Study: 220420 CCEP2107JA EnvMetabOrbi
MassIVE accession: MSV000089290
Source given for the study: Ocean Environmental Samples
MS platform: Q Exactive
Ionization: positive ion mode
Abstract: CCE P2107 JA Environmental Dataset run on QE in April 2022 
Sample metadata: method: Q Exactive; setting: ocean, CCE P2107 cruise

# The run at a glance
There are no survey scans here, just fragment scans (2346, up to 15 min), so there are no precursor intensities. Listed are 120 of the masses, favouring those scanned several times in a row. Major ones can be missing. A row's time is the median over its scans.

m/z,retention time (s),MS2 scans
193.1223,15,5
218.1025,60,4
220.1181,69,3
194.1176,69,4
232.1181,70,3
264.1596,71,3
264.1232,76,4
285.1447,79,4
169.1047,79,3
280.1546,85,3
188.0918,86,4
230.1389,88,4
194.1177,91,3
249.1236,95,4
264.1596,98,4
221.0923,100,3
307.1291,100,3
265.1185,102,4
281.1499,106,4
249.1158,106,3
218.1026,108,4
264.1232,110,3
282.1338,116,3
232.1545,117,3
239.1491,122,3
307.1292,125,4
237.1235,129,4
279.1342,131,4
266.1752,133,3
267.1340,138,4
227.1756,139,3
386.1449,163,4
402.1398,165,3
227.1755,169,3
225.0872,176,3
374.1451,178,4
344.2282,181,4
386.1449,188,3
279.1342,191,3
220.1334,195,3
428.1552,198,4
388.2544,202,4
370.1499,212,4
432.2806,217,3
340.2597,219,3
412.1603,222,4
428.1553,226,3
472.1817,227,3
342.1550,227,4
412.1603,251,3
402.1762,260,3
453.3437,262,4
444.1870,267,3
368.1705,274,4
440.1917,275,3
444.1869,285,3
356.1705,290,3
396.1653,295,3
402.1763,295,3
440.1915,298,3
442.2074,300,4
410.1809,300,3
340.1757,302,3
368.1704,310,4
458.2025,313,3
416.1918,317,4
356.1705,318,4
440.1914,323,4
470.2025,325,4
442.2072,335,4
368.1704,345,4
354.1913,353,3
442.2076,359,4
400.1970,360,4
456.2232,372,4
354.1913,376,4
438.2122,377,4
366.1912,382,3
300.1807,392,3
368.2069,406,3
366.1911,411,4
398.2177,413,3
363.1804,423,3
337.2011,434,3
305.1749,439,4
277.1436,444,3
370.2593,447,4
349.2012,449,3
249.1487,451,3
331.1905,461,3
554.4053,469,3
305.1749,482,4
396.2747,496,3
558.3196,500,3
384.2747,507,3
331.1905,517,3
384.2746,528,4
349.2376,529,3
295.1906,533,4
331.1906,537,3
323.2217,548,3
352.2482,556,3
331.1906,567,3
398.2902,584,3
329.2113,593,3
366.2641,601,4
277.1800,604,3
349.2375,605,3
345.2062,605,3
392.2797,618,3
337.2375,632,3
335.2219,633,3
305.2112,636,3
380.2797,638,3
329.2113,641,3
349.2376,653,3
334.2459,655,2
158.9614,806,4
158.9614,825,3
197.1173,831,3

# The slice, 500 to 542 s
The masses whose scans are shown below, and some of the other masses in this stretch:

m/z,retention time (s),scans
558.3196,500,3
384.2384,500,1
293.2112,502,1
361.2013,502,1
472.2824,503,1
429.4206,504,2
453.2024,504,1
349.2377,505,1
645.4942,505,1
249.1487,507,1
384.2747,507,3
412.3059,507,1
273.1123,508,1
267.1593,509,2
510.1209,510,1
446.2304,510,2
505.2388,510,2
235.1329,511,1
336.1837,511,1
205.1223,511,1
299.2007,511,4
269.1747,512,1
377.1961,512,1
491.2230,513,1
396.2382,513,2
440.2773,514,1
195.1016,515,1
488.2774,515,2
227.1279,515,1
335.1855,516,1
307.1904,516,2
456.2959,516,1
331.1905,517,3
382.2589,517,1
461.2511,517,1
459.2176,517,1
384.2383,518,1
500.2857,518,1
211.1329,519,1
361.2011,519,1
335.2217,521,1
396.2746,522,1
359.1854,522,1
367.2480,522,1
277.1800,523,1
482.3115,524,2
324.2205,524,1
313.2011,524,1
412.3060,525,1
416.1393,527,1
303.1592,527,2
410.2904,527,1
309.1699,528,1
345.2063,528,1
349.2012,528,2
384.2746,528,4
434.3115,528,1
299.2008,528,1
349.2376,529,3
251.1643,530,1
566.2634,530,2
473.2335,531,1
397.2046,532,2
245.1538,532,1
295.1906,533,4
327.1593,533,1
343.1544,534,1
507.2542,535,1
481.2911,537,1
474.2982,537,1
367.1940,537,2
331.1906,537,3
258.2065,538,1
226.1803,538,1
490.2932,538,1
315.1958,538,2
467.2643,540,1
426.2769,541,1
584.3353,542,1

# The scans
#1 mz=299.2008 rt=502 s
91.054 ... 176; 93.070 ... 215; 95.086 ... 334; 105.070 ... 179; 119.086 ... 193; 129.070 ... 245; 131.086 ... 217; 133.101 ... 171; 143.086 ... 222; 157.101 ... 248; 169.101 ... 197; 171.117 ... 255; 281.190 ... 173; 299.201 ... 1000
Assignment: Ion formula C20H27O2+; adduct and structure open.
Peaks: 91.054 = C7H7+; 93.070 = C7H9+; 95.086 = C7H11+; 105.070 = C8H9+ (C12H18O2 lost); 119.086 = C9H11+ (C11H16O2 lost); 129.070 = C10H9+ (C10H18O2 lost); 143.086 = C11H11+ (C9H16O2 lost); 157.101 = C12H13+ (C8H14O2 lost); 169.101 = C13H13+ (C7H14O2 lost); 171.117 = C13H15+ (C7H12O2 lost); 281.190 = C20H25O+ (H2O lost); 299.201 = C20H27O2+ (precursor)

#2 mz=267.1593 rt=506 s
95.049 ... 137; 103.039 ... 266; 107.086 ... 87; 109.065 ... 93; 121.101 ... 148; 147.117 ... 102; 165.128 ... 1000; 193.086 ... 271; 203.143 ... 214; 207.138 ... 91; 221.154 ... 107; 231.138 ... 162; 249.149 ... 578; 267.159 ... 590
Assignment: Ion formula C15H23O4+; adduct and structure open.
Peaks: 95.049 = C6H7O+ (C9H16O3 lost); 103.039 = C4H7O3+ (C11H16O lost); 107.086 = C8H11+ (C7H12O4 lost); 109.065 = C7H9O+ (C8H14O3 lost); 147.117 = C11H15+ (C4H8O4 lost); 165.128 = C11H17O+ (C4H6O3 lost); 193.086 = C11H13O3+ (C4H10O lost); 203.143 = C14H19O+ (CH2O2 + H2O lost); 207.138 = C13H19O2+ (C2H4O2 lost); 221.154 = C14H21O2+ (CH2O2 lost); 231.138 = C15H19O2+ (2 H2O lost); 249.149 = C15H21O3+ (H2O lost); 267.159 = C15H23O4+ (precursor)

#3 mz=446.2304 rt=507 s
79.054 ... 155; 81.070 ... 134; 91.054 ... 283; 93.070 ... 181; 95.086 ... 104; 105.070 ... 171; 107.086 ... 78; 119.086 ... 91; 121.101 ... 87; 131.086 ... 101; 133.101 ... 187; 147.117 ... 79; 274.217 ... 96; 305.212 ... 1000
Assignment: lysophosphatidylethanolamine; LPE 16:4; C21H36NO7P; [M+H]+.
Peaks: 79.054 = C6H7+; 81.070 = C6H9+; 91.054 = C7H7+; 93.070 = C7H9+; 95.086 = C7H11+; 105.070 = C8H9+; 107.086 = C8H11+; 119.086 = C9H11+; 147.117 = C11H15+; 274.217 = C18H28NO+ (C3H9O6P lost); 305.212 = C19H29O3+ (C2H8NO4P lost)

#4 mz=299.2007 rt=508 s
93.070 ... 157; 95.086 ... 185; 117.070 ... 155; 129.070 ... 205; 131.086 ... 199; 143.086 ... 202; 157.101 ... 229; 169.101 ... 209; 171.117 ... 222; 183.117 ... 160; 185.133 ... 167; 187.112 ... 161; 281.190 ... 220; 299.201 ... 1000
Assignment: Ion formula C20H27O2+; adduct and structure open.
Peaks: 93.070 = C7H9+; 95.086 = C7H11+; 117.070 = C9H9+ (C11H18O2 lost); 129.070 = C10H9+ (C10H18O2 lost); 143.086 = C11H11+ (C9H16O2 lost); 157.101 = C12H13+ (C8H14O2 lost); 169.101 = C13H13+ (C7H14O2 lost); 171.117 = C13H15+ (C7H12O2 lost); 183.117 = C14H15+ (C6H12O2 lost); 185.133 = C14H17+ (C6H10O2 lost); 187.112 = C13H15O+ (C7H12O lost); 281.190 = C20H25O+ (H2O lost); 299.201 = C20H27O2+ (precursor)

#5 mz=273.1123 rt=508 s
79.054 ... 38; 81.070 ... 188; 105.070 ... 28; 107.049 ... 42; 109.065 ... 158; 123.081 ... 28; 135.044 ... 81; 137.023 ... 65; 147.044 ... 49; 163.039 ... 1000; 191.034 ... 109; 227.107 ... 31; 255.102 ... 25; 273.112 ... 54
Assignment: Ion formula C16H17O4+; adduct and structure open.
Peaks: 81.070 = C6H9+ (C10H8O4 lost); 107.049 = C7H7O+ (C9H10O3 lost); 109.065 = C7H9O+ (C9H8O3 lost); 135.044 = C8H7O2+ (C8H10O2 lost); 137.023 = C7H5O3+ (C9H12O lost); 147.044 = C9H7O2+ (C7H10O2 lost); 163.039 = C9H7O3+ (C7H10O lost); 191.034 = C10H7O4+ (C6H10 lost); 273.112 = C16H17O4+ (precursor)

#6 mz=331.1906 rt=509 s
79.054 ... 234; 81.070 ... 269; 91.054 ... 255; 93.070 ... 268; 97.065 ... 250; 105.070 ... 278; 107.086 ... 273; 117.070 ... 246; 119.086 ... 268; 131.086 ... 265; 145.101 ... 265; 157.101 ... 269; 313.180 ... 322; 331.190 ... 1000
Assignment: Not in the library, but it fragments like Canrenoic acid (CC12CCC(=O)C=C1C=CC1C2CCC2(C)C1CCC2(O)CCC(=O)O) offset by -28.0313 = -C2H4. (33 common, 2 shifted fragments) Likely C20H26O4, observed as [M+H]+. The scaffold is a hypothesis.
Peaks: 79.054 = C6H7+; 81.070 = C6H9+; 91.054 = C7H7+; 93.070 = C7H9+; 97.065 = C6H9O+; 105.070 = C8H9+; 107.086 = C8H11+; 117.070 = C9H9+; 119.086 = C9H11+; 157.101 = C12H13+ (C8H14O4 lost); 331.190 = C20H27O4+ (precursor)

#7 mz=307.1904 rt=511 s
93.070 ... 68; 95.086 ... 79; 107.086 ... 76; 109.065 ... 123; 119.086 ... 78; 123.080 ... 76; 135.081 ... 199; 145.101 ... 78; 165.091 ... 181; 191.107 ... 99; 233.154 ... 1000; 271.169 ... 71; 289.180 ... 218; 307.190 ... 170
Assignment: Ion formula C18H27O4+; adduct and structure open.
Peaks: 93.070 = C7H9+; 95.086 = C7H11+; 107.086 = C8H11+; 109.065 = C7H9O+ (C11H18O3 lost); 119.086 = C9H11+ (C9H16O4 lost); 123.080 = C8H11O+ (C10H16O3 lost); 165.091 = C10H13O2+ (C8H14O2 lost); 191.107 = C12H15O2+ (C6H12O2 lost); 233.154 = C15H21O2+ (C3H6O2 lost); 271.169 = C18H23O2+ (2 H2O lost); 289.180 = C18H25O3+ (H2O lost); 307.190 = C18H27O4+ (precursor)

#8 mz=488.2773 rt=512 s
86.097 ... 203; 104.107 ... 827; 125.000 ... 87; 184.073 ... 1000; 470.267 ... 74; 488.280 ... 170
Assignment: Fragments are those of a lysophosphatidylcholine. Mass fits LPC 16:4, C24H42NO7P, as [M+H]+.
Peaks: 86.097 = C5H12N+; 104.107 = C5H14NO+; 125.000 = C2H6O4P+; 184.073 = C5H15NO4P+; 470.267 = C24H41NO6P+ (H2O lost); 488.280 = C24H43NO7P+ (precursor)

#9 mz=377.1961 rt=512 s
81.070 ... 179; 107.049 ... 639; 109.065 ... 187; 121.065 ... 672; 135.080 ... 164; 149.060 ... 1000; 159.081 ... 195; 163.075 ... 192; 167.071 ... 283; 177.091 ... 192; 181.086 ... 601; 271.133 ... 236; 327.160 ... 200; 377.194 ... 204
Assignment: Ion formula C21H29O6+; adduct and structure open.
Peaks: 81.070 = C6H9+; 107.049 = C7H7O+; 109.065 = C7H9O+; 121.065 = C8H9O+; 149.060 = C9H9O2+; 159.081 = C11H11O+; 163.075 = C10H11O2+; 167.071 = C9H11O3+; 177.091 = C11H13O2+; 181.086 = C10H13O3+ (C11H16O3 lost); 271.133 = C17H19O3+ (C4H10O3 lost); 327.160 = C20H23O4+; 377.194 = C21H29O6+ (precursor)

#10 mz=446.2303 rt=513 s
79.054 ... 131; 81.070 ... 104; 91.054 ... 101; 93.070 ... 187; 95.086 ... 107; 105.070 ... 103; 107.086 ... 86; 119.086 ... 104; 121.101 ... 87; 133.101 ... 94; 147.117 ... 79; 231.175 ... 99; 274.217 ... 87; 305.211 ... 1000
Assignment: Fragments are those of a lysophosphatidylethanolamine. Mass fits LPE 16:4, C21H36NO7P, as [M+H]+.
Peaks: 79.054 = C6H7+; 81.070 = C6H9+; 91.054 = C7H7+; 93.070 = C7H9+; 95.086 = C7H11+; 105.070 = C8H9+; 107.086 = C8H11+; 119.086 = C9H11+; 147.117 = C11H15+; 231.175 = C16H23O+; 274.217 = C18H28NO+ (C3H9O6P lost); 305.211 = C19H29O3+ (C2H8NO4P lost)

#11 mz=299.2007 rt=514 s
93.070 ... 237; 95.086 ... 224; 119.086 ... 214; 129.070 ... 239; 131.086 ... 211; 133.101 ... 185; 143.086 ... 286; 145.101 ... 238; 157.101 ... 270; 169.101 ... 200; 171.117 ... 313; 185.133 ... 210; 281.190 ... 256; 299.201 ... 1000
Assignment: Ion formula C20H27O2+; adduct and structure open.
Peaks: 93.070 = C7H9+; 95.086 = C7H11+; 119.086 = C9H11+ (C11H16O2 lost); 129.070 = C10H9+ (C10H18O2 lost); 143.086 = C11H11+ (C9H16O2 lost); 157.101 = C12H13+ (C8H14O2 lost); 169.101 = C13H13+ (C7H14O2 lost); 171.117 = C13H15+ (C7H12O2 lost); 185.133 = C14H17+ (C6H10O2 lost); 281.190 = C20H25O+ (H2O lost); 299.201 = C20H27O2+ (precursor)

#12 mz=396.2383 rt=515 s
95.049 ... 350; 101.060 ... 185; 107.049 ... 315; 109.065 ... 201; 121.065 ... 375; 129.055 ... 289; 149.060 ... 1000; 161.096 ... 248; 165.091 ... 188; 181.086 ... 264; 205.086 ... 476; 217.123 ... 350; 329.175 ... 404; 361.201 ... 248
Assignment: Likely formula C21H30O6 ([M+NH4]+, ion C21H34NO6+).
Peaks: 95.049 = C6H7O+; 101.060 = C5H9O2+; 107.049 = C7H7O+; 109.065 = C7H9O+; 121.065 = C8H9O+; 129.055 = C6H9O3+; 149.060 = C9H9O2+; 161.096 = C11H13O+; 165.091 = C10H13O2+; 181.086 = C10H13O3+; 205.086 = C12H13O3+ (C9H21NO3 lost); 217.123 = C14H17O2+ (C7H17NO4 lost); 329.175 = C20H25O4+; 361.201 = C21H29O5+ (H2O + NH3 lost)

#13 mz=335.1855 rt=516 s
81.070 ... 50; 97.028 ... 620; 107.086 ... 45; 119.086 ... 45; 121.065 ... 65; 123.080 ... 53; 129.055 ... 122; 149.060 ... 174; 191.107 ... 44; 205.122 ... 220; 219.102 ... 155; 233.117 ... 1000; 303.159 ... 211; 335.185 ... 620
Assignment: Ion formula C19H27O5+; adduct and structure open.
Peaks: 81.070 = C6H9+; 97.028 = C5H5O2+; 107.086 = C8H11+; 119.086 = C9H11+; 121.065 = C8H9O+; 123.080 = C8H11O+; 129.055 = C6H9O3+; 149.060 = C9H9O2+ (C10H18O3 lost); 191.107 = C12H15O2+ (C7H12O3 lost); 205.122 = C13H17O2+ (C6H10O3 lost); 219.102 = C13H15O3+ (C6H12O2 lost); 233.117 = C14H17O3+ (C5H10O2 lost); 303.159 = C18H23O4+ (CH4O lost); 335.185 = C19H27O5+ (precursor)

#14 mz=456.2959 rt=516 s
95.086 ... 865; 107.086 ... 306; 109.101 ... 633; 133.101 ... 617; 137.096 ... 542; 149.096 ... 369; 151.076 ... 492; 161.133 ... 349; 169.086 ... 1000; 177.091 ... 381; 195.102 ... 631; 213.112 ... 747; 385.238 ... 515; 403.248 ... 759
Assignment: Likely formula C24H38O7 ([M+NH4]+, ion C24H42NO7+).
Peaks: 95.086 = C7H11+; 107.086 = C8H11+; 109.101 = C8H13+; 137.096 = C9H13O+; 149.096 = C10H13O+; 151.076 = C9H11O2+; 161.133 = C12H17+; 169.086 = C9H13O3+; 177.091 = C11H13O2+; 195.102 = C11H15O3+; 213.112 = C11H17O4+; 385.238 = C24H33O4+; 403.248 = C24H35O5+ (2 H2O + NH3 lost)

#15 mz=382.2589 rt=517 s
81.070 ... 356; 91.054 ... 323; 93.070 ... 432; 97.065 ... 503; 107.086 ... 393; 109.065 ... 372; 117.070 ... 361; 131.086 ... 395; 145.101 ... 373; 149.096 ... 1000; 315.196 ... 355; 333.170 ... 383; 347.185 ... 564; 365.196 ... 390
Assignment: Likely formula C21H32O5 ([M+NH4]+, ion C21H36NO5+).
Peaks: 81.070 = C6H9+; 91.054 = C7H7+; 93.070 = C7H9+; 97.065 = C6H9O+; 107.086 = C8H11+; 109.065 = C7H9O+; 117.070 = C9H9+; 149.096 = C10H13O+; 315.196 = C20H27O3+

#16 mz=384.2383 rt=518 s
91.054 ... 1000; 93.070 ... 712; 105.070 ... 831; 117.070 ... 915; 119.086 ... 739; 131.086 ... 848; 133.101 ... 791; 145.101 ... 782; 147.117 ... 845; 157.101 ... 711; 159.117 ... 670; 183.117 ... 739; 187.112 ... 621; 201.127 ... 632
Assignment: Likely formula C20H30O6 ([M+NH4]+, ion C20H34NO6+).
Peaks: 91.054 = C7H7+; 93.070 = C7H9+; 105.070 = C8H9+; 117.070 = C9H9+; 119.086 = C9H11+; 147.117 = C11H15+; 157.101 = C12H13+; 159.117 = C12H15+; 183.117 = C14H15+; 187.112 = C13H15O+; 201.127 = C14H17O+

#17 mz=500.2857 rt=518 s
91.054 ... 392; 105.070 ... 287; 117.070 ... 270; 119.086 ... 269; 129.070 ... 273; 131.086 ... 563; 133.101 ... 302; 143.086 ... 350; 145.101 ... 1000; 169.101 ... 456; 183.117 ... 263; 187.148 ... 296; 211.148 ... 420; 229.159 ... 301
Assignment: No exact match. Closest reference: a known compound, C=CC1(C)CC(OC(=O)C(=CCOC(C)=O)CO)C(C(=C)C(=O)OC)C(O)C1C(=C)CO ([M+NH4]+ 470.2385), shifted by +30.0470 (+C2H6). (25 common, 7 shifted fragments) Likely C25H38O9, observed as [M+NH4]+. The link is tentative.
Peaks: 91.054 = C7H7+; 105.070 = C8H9+; 117.070 = C9H9+; 119.086 = C9H11+; 129.070 = C10H9+; 143.086 = C11H11+; 183.117 = C14H15+; 187.148 = C14H19+; 211.148 = C16H19+; 229.159 = C16H21O+

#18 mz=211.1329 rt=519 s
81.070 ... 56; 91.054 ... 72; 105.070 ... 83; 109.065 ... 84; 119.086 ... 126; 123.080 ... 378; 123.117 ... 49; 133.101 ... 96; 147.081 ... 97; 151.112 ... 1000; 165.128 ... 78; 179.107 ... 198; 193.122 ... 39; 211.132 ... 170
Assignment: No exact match. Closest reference: Methyl jasmonate, CCC=CCC1C(=O)CCC1CC(=O)OC ([M+H]+ 225.1485), shifted by -14.0157 (-CH2). 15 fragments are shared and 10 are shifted. So [M+H]+ of C12H18O3. The scaffold is a hypothesis.
Peaks: 81.070 = C6H9+ (C6H10O3 lost); 91.054 = C7H7+ (C5H12O3 lost); 105.070 = C8H9+ (C4H10O3 lost); 109.065 = C7H9O+ (C5H10O2 lost); 119.086 = C9H11+ (C3H8O3 lost); 123.080 = C8H11O+ (C4H8O2 lost); 123.117 = C9H15+ (C3H4O3 lost); 151.112 = C10H15O+ (C2H4O2 lost); 165.128 = C11H17O+ (CH2O2 lost); 179.107 = C11H15O2+ (CH4O lost); 193.122 = C12H17O2+ (H2O lost); 211.132 = C12H19O3+ (precursor)

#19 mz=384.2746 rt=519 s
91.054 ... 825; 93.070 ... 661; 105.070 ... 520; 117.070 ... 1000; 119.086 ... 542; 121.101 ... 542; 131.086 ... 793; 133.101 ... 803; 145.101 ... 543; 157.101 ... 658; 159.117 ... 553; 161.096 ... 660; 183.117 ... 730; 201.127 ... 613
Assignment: Ion formula C21H38NO5+; adduct and structure open.
Peaks: 91.054 = C7H7+; 93.070 = C7H9+; 105.070 = C8H9+; 117.070 = C9H9+; 119.086 = C9H11+; 157.101 = C12H13+; 159.117 = C12H15+; 161.096 = C11H13O+; 183.117 = C14H15+; 201.127 = C14H17O+

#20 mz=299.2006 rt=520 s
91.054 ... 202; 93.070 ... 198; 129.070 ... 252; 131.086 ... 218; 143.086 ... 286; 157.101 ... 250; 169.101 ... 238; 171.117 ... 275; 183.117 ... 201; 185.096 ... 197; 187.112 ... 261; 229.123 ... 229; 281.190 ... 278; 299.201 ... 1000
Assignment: Ion formula C20H27O2+; adduct and structure open.
Peaks: 91.054 = C7H7+; 93.070 = C7H9+; 129.070 = C10H9+ (C10H18O2 lost); 143.086 = C11H11+ (C9H16O2 lost); 157.101 = C12H13+ (C8H14O2 lost); 169.101 = C13H13+ (C7H14O2 lost); 171.117 = C13H15+ (C7H12O2 lost); 183.117 = C14H15+ (C6H12O2 lost); 185.096 = C13H13O+ (C7H14O lost); 187.112 = C13H15O+ (C7H12O lost); 229.123 = C15H17O2+ (C5H10 lost); 281.190 = C20H25O+ (H2O lost); 299.201 = C20H27O2+ (precursor)

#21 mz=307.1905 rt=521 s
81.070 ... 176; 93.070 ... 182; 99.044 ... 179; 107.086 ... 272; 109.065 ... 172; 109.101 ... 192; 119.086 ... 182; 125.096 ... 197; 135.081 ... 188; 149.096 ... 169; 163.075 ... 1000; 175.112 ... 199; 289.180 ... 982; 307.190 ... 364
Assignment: Ion formula C18H27O4+; adduct and structure open.
Peaks: 81.070 = C6H9+; 93.070 = C7H9+; 99.044 = C5H7O2+; 107.086 = C8H11+; 109.065 = C7H9O+ (C11H18O3 lost); 109.101 = C8H13+ (C10H14O4 lost); 119.086 = C9H11+ (C9H16O4 lost); 125.096 = C8H13O+ (C10H14O3 lost); 149.096 = C10H13O+ (C8H14O3 lost); 163.075 = C10H11O2+ (C8H16O2 lost); 175.112 = C12H15O+ (C6H12O3 lost); 289.180 = C18H25O3+ (H2O lost); 307.190 = C18H27O4+ (precursor)

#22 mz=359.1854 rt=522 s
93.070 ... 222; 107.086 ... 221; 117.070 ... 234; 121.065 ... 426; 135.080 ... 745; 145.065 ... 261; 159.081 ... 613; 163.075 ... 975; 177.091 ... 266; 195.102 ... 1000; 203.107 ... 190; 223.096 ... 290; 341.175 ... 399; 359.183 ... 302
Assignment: Ion formula C21H27O5+; adduct and structure open.
Peaks: 93.070 = C7H9+; 107.086 = C8H11+; 117.070 = C9H9+; 121.065 = C8H9O+; 145.065 = C10H9O+; 159.081 = C11H11O+; 163.075 = C10H11O2+ (C11H16O3 lost); 177.091 = C11H13O2+ (C10H14O3 lost); 195.102 = C11H15O3+ (C10H12O2 lost); 203.107 = C13H15O2+ (C8H12O3 lost); 223.096 = C12H15O4+ (C9H12O lost); 341.175 = C21H25O4+ (H2O lost); 359.183 = C21H27O5+ (precursor)

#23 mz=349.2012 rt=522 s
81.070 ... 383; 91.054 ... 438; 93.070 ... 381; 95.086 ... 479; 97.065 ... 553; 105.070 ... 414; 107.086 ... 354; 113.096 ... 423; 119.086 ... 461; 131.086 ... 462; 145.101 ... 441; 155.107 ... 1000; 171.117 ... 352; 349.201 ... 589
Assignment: Likely formula C20H28O5 ([M+H]+, ion C20H29O5+).
Peaks: 81.070 = C6H9+; 91.054 = C7H7+; 93.070 = C7H9+; 95.086 = C7H11+; 97.065 = C6H9O+; 105.070 = C8H9+; 107.086 = C8H11+; 113.096 = C7H13O+; 119.086 = C9H11+; 155.107 = C9H15O2+ (C11H14O3 lost); 171.117 = C13H15+ (C7H14O5 lost); 349.201 = C20H29O5+ (precursor)

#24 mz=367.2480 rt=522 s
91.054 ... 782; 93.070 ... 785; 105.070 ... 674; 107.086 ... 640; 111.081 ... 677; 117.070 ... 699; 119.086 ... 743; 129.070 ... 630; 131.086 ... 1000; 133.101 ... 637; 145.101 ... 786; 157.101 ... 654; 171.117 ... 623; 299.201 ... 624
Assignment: Likely formula C21H34O5 ([M+H]+, ion C21H35O5+).
Peaks: 91.054 = C7H7+; 93.070 = C7H9+; 105.070 = C8H9+; 107.086 = C8H11+; 111.081 = C7H11O+; 117.070 = C9H9+; 119.086 = C9H11+; 129.070 = C10H9+; 157.101 = C12H13+; 171.117 = C13H15+; 299.201 = C20H27O2+

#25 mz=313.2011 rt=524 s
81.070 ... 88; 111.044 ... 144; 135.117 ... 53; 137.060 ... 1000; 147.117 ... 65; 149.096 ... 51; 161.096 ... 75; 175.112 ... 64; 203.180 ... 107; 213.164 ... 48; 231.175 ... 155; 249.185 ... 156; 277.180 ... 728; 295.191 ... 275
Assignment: Ion formula C17H29O5+; adduct and structure open.
Peaks: 81.070 = C6H9+; 111.044 = C6H7O2+; 135.117 = C10H15+ (C7H14O5 lost); 137.060 = C8H9O2+ (C9H20O3 lost); 147.117 = C11H15+ (C6H14O5 lost); 149.096 = C10H13O+ (C7H16O4 lost); 161.096 = C11H13O+; 203.180 = C15H23+ (C2H6O5 lost); 213.164 = C16H21+; 231.175 = C16H23O+; 249.185 = C16H25O2+ (CH2O2 + H2O lost); 277.180 = C17H25O3+ (2 H2O lost); 295.191 = C17H27O4+ (H2O lost)

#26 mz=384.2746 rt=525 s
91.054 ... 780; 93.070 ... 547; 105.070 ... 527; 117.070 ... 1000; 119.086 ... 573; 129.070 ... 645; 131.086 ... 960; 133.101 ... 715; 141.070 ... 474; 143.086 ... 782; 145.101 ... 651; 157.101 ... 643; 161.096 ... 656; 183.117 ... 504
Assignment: Ion formula C21H38NO5+; adduct and structure open.
Peaks: 91.054 = C7H7+; 93.070 = C7H9+; 105.070 = C8H9+; 117.070 = C9H9+; 119.086 = C9H11+; 129.070 = C10H9+; 141.070 = C11H9+; 143.086 = C11H11+; 157.101 = C12H13+; 161.096 = C11H13O+; 183.117 = C14H15+

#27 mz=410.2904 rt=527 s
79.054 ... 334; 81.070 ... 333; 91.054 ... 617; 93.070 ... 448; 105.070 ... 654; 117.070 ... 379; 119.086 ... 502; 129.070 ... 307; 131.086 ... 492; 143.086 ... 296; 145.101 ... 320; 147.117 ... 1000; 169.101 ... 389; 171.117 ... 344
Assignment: Ion formula C23H40NO5+; adduct and structure open.
Peaks: 79.054 = C6H7+; 81.070 = C6H9+; 91.054 = C7H7+; 93.070 = C7H9+; 105.070 = C8H9+; 117.070 = C9H9+; 119.086 = C9H11+; 129.070 = C10H9+; 143.086 = C11H11+; 147.117 = C11H15+; 169.101 = C13H13+; 171.117 = C13H15+

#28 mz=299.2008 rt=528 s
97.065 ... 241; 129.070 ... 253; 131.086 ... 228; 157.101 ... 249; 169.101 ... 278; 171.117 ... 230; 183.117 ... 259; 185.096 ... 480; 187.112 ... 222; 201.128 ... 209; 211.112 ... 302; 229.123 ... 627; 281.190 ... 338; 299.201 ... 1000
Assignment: Ion formula C20H27O2+; adduct and structure open.
Peaks: 97.065 = C6H9O+; 129.070 = C10H9+ (C10H18O2 lost); 157.101 = C12H13+ (C8H14O2 lost); 169.101 = C13H13+ (C7H14O2 lost); 171.117 = C13H15+ (C7H12O2 lost); 183.117 = C14H15+ (C6H12O2 lost); 185.096 = C13H13O+ (C7H14O lost); 187.112 = C13H15O+ (C7H12O lost); 201.128 = C14H17O+ (C6H10O lost); 211.112 = C15H15O+ (C5H12O lost); 229.123 = C15H17O2+ (C5H10 lost); 281.190 = C20H25O+ (H2O lost); 299.201 = C20H27O2+ (precursor)

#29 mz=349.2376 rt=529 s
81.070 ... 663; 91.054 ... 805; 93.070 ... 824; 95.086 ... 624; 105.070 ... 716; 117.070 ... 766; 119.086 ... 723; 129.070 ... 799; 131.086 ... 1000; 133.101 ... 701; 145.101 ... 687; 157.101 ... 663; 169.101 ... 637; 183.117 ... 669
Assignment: Likely formula C21H32O4 ([M+H]+, ion C21H33O4+).
Peaks: 81.070 = C6H9+; 91.054 = C7H7+; 93.070 = C7H9+; 95.086 = C7H11+; 105.070 = C8H9+; 117.070 = C9H9+; 119.086 = C9H11+; 129.070 = C10H9+; 157.101 = C12H13+ (C9H20O4 lost); 169.101 = C13H13+; 183.117 = C14H15+

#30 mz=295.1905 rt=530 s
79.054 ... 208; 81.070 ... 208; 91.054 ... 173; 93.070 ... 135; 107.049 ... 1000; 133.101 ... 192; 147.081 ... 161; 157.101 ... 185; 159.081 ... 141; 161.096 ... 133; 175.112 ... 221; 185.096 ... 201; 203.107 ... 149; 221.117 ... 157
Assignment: Ion formula C17H27O4+; adduct and structure open.
Peaks: 79.054 = C6H7+; 81.070 = C6H9+; 91.054 = C7H7+; 93.070 = C7H9+; 107.049 = C7H7O+ (C10H20O3 lost); 147.081 = C10H11O+ (C7H16O3 lost); 157.101 = C12H13+; 159.081 = C11H11O+; 161.096 = C11H13O+ (C6H14O3 lost); 175.112 = C12H15O+ (C5H12O3 lost); 221.117 = C13H17O3+ (C4H10O lost)

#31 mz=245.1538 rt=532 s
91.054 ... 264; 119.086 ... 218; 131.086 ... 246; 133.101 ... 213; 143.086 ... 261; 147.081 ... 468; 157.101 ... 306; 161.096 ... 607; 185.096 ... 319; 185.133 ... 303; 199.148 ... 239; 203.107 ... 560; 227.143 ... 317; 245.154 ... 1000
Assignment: Ion formula C16H21O2+; adduct and structure open.
Peaks: 91.054 = C7H7+ (C9H14O2 lost); 119.086 = C9H11+ (C7H10O2 lost); 143.086 = C11H11+ (C5H10O2 lost); 147.081 = C10H11O+ (C6H10O lost); 157.101 = C12H13+ (C4H8O2 lost); 161.096 = C11H13O+ (C5H8O lost); 185.096 = C13H13O+ (C3H8O lost); 185.133 = C14H17+ (C2H4O2 lost); 199.148 = C15H19+ (CH2O2 lost); 203.107 = C13H15O2+ (C3H6 lost); 227.143 = C16H19O+ (H2O lost); 245.154 = C16H21O2+ (precursor)

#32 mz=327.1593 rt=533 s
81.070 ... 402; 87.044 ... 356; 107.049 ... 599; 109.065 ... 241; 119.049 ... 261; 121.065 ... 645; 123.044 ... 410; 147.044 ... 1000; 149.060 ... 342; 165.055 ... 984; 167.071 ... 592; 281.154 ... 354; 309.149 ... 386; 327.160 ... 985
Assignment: Ion formula C20H23O4+; adduct and structure open.
Peaks: 81.070 = C6H9+; 87.044 = C4H7O2+; 107.049 = C7H7O+; 109.065 = C7H9O+; 119.049 = C8H7O+; 121.065 = C8H9O+; 123.044 = C7H7O2+; 147.044 = C9H7O2+ (C11H16O2 lost); 149.060 = C9H9O2+ (C11H14O2 lost); 165.055 = C9H9O3+ (C11H14O lost); 167.071 = C9H11O3+ (C11H12O lost); 281.154 = C19H21O2+ (CH2O2 lost); 309.149 = C20H21O3+ (H2O lost); 327.160 = C20H23O4+ (precursor)

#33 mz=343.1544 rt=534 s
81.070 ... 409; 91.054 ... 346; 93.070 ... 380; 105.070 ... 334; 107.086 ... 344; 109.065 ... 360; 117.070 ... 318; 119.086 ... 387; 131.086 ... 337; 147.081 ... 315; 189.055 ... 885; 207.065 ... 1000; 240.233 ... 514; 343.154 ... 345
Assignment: Ion formula C20H23O5+; adduct and structure open.
Peaks: 81.070 = C6H9+; 91.054 = C7H7+; 93.070 = C7H9+; 105.070 = C8H9+; 107.086 = C8H11+; 109.065 = C7H9O+; 117.070 = C9H9+; 119.086 = C9H11+; 147.081 = C10H11O+ (C10H12O4 lost); 189.055 = C11H9O3+ (C9H14O2 lost); 207.065 = C11H11O4+ (C9H12O lost); 343.154 = C20H23O5+ (precursor)

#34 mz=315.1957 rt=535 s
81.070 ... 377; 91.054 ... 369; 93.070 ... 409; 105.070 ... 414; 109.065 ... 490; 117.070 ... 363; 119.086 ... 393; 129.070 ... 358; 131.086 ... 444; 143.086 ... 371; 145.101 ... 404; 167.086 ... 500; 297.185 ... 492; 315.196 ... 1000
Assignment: Ion formula C20H27O3+; adduct and structure open.
Peaks: 81.070 = C6H9+; 91.054 = C7H7+; 93.070 = C7H9+; 105.070 = C8H9+; 109.065 = C7H9O+; 117.070 = C9H9+ (C11H18O3 lost); 119.086 = C9H11+ (C11H16O3 lost); 129.070 = C10H9+ (C10H18O3 lost); 143.086 = C11H11+ (C9H16O3 lost); 167.086 = C13H11+ (C7H16O3 lost); 297.185 = C20H25O2+ (H2O lost); 315.196 = C20H27O3+ (precursor)

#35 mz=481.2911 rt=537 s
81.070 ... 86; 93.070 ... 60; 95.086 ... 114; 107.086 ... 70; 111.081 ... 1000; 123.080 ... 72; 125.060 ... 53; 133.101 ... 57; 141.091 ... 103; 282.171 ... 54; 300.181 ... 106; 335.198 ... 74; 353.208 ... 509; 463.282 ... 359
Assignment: Best ion formula, uncertain: C25H41N2O7+.
Peaks: 81.070 = C6H9+; 93.070 = C7H9+; 95.086 = C7H11+; 107.086 = C8H11+; 111.081 = C7H11O+; 123.080 = C8H11O+; 125.060 = C7H9O2+; 141.091 = C8H13O2+; 282.171 = C15H24NO4+ (C10H17NO3 lost); 300.181 = C15H26NO5+ (C10H15NO2 lost); 335.198 = C18H27N2O4+ (C7H14O3 lost); 353.208 = C18H29N2O5+ (C7H12O2 lost); 463.282 = C25H39N2O6+ (H2O lost)

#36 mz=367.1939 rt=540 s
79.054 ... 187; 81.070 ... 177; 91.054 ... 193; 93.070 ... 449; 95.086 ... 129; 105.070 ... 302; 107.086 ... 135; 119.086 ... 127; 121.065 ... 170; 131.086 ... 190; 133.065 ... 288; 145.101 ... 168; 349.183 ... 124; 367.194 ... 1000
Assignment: Level 4: C20H30O4S | [M+H]+.
Peaks: 79.054 = C6H7+; 81.070 = C6H9+; 91.054 = C7H7+; 93.070 = C7H9+; 95.086 = C7H11+; 105.070 = C8H9+; 107.086 = C8H11+; 119.086 = C9H11+; 121.065 = C8H9O+; 133.065 = C9H9O+; 349.183 = C20H29O3S+ (H2O lost); 367.194 = C20H31O4S+ (precursor)

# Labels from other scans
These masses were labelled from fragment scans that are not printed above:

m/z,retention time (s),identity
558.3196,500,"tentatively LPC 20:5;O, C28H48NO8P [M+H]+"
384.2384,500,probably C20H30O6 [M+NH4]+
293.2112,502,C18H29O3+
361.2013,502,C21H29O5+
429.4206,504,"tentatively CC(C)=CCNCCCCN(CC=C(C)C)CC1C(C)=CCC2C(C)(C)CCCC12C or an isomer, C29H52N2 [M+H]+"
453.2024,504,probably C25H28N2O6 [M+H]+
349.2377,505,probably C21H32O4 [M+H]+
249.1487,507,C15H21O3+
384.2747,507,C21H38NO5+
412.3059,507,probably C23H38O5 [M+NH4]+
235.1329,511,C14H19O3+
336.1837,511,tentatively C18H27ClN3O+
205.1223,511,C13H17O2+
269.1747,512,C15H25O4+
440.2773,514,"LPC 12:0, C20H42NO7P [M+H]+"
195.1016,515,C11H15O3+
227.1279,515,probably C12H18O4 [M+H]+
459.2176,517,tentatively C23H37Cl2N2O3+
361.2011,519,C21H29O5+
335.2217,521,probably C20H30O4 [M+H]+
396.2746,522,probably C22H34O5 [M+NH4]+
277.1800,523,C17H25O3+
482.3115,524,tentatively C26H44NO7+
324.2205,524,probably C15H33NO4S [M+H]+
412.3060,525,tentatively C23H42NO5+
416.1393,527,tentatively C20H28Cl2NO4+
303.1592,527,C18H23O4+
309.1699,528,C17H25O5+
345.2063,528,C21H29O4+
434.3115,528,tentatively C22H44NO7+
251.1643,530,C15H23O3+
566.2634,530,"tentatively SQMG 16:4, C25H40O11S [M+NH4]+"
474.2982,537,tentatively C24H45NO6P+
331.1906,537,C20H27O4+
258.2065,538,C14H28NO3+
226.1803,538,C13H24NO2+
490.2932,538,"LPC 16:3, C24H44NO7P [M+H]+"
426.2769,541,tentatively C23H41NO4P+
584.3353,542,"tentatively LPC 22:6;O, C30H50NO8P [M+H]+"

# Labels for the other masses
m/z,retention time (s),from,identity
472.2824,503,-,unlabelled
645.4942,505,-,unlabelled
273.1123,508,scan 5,C16H17O4+
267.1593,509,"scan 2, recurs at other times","C15H23O4+ (perhaps background, or a peak's tail)"
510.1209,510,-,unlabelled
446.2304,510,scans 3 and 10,"LPE 16:4, C21H36NO7P [M+H]+"
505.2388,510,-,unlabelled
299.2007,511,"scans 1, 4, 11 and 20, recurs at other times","C20H27O2+ (perhaps background, or a peak's tail)"
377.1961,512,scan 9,C21H29O6+
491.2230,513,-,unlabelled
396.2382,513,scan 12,probably C21H30O6 [M+NH4]+
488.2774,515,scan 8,"LPC 16:4, C24H42NO7P [M+H]+"
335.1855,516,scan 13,C19H27O5+
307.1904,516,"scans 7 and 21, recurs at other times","C18H27O4+ (perhaps background, or a peak's tail)"
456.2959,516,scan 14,probably C24H38O7 [M+NH4]+
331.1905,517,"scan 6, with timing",probably [M+H-2H2O]+ of the molecule that gives 384.2383 (C20H30O6)
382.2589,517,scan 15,probably C21H32O5 [M+NH4]+
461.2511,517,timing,probably [M+Na]+ of the molecule that gives 456.2959 (C24H38O7)
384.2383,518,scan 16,probably C20H30O6 [M+NH4]+
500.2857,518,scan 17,probably C25H38O9 [M+NH4]+
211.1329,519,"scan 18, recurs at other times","probably C12H18O3 [M+H]+ (perhaps background, or a peak's tail)"
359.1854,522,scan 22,C21H27O5+
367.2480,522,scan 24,probably C21H34O5 [M+H]+
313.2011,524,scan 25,C17H29O5+
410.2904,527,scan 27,C23H40NO5+
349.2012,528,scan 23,probably C20H28O5 [M+H]+
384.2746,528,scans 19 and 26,C21H38NO5+
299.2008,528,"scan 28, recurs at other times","C20H27O2+ (perhaps background, or a peak's tail)"
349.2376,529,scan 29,probably C21H32O4 [M+H]+
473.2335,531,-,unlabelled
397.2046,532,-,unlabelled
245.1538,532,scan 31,C16H21O2+
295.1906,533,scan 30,C17H27O4+
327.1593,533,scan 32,C20H23O4+
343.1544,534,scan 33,C20H23O5+
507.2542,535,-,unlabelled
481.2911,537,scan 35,tentatively C25H41N2O7+
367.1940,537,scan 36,probably C20H30O4S [M+H]+
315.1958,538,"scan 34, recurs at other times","C20H27O3+ (perhaps background, or a peak's tail)"
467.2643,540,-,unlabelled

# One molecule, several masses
- At 516 s, 2 masses probably come from one molecule, C24H38O7: 456.2959 [M+NH4]+ and 461.2511 [M+Na]+.
- At 518 s, 2 masses probably come from one molecule, C20H30O6: 384.2383 [M+NH4]+ and 331.1905 [M+H-2H2O]+.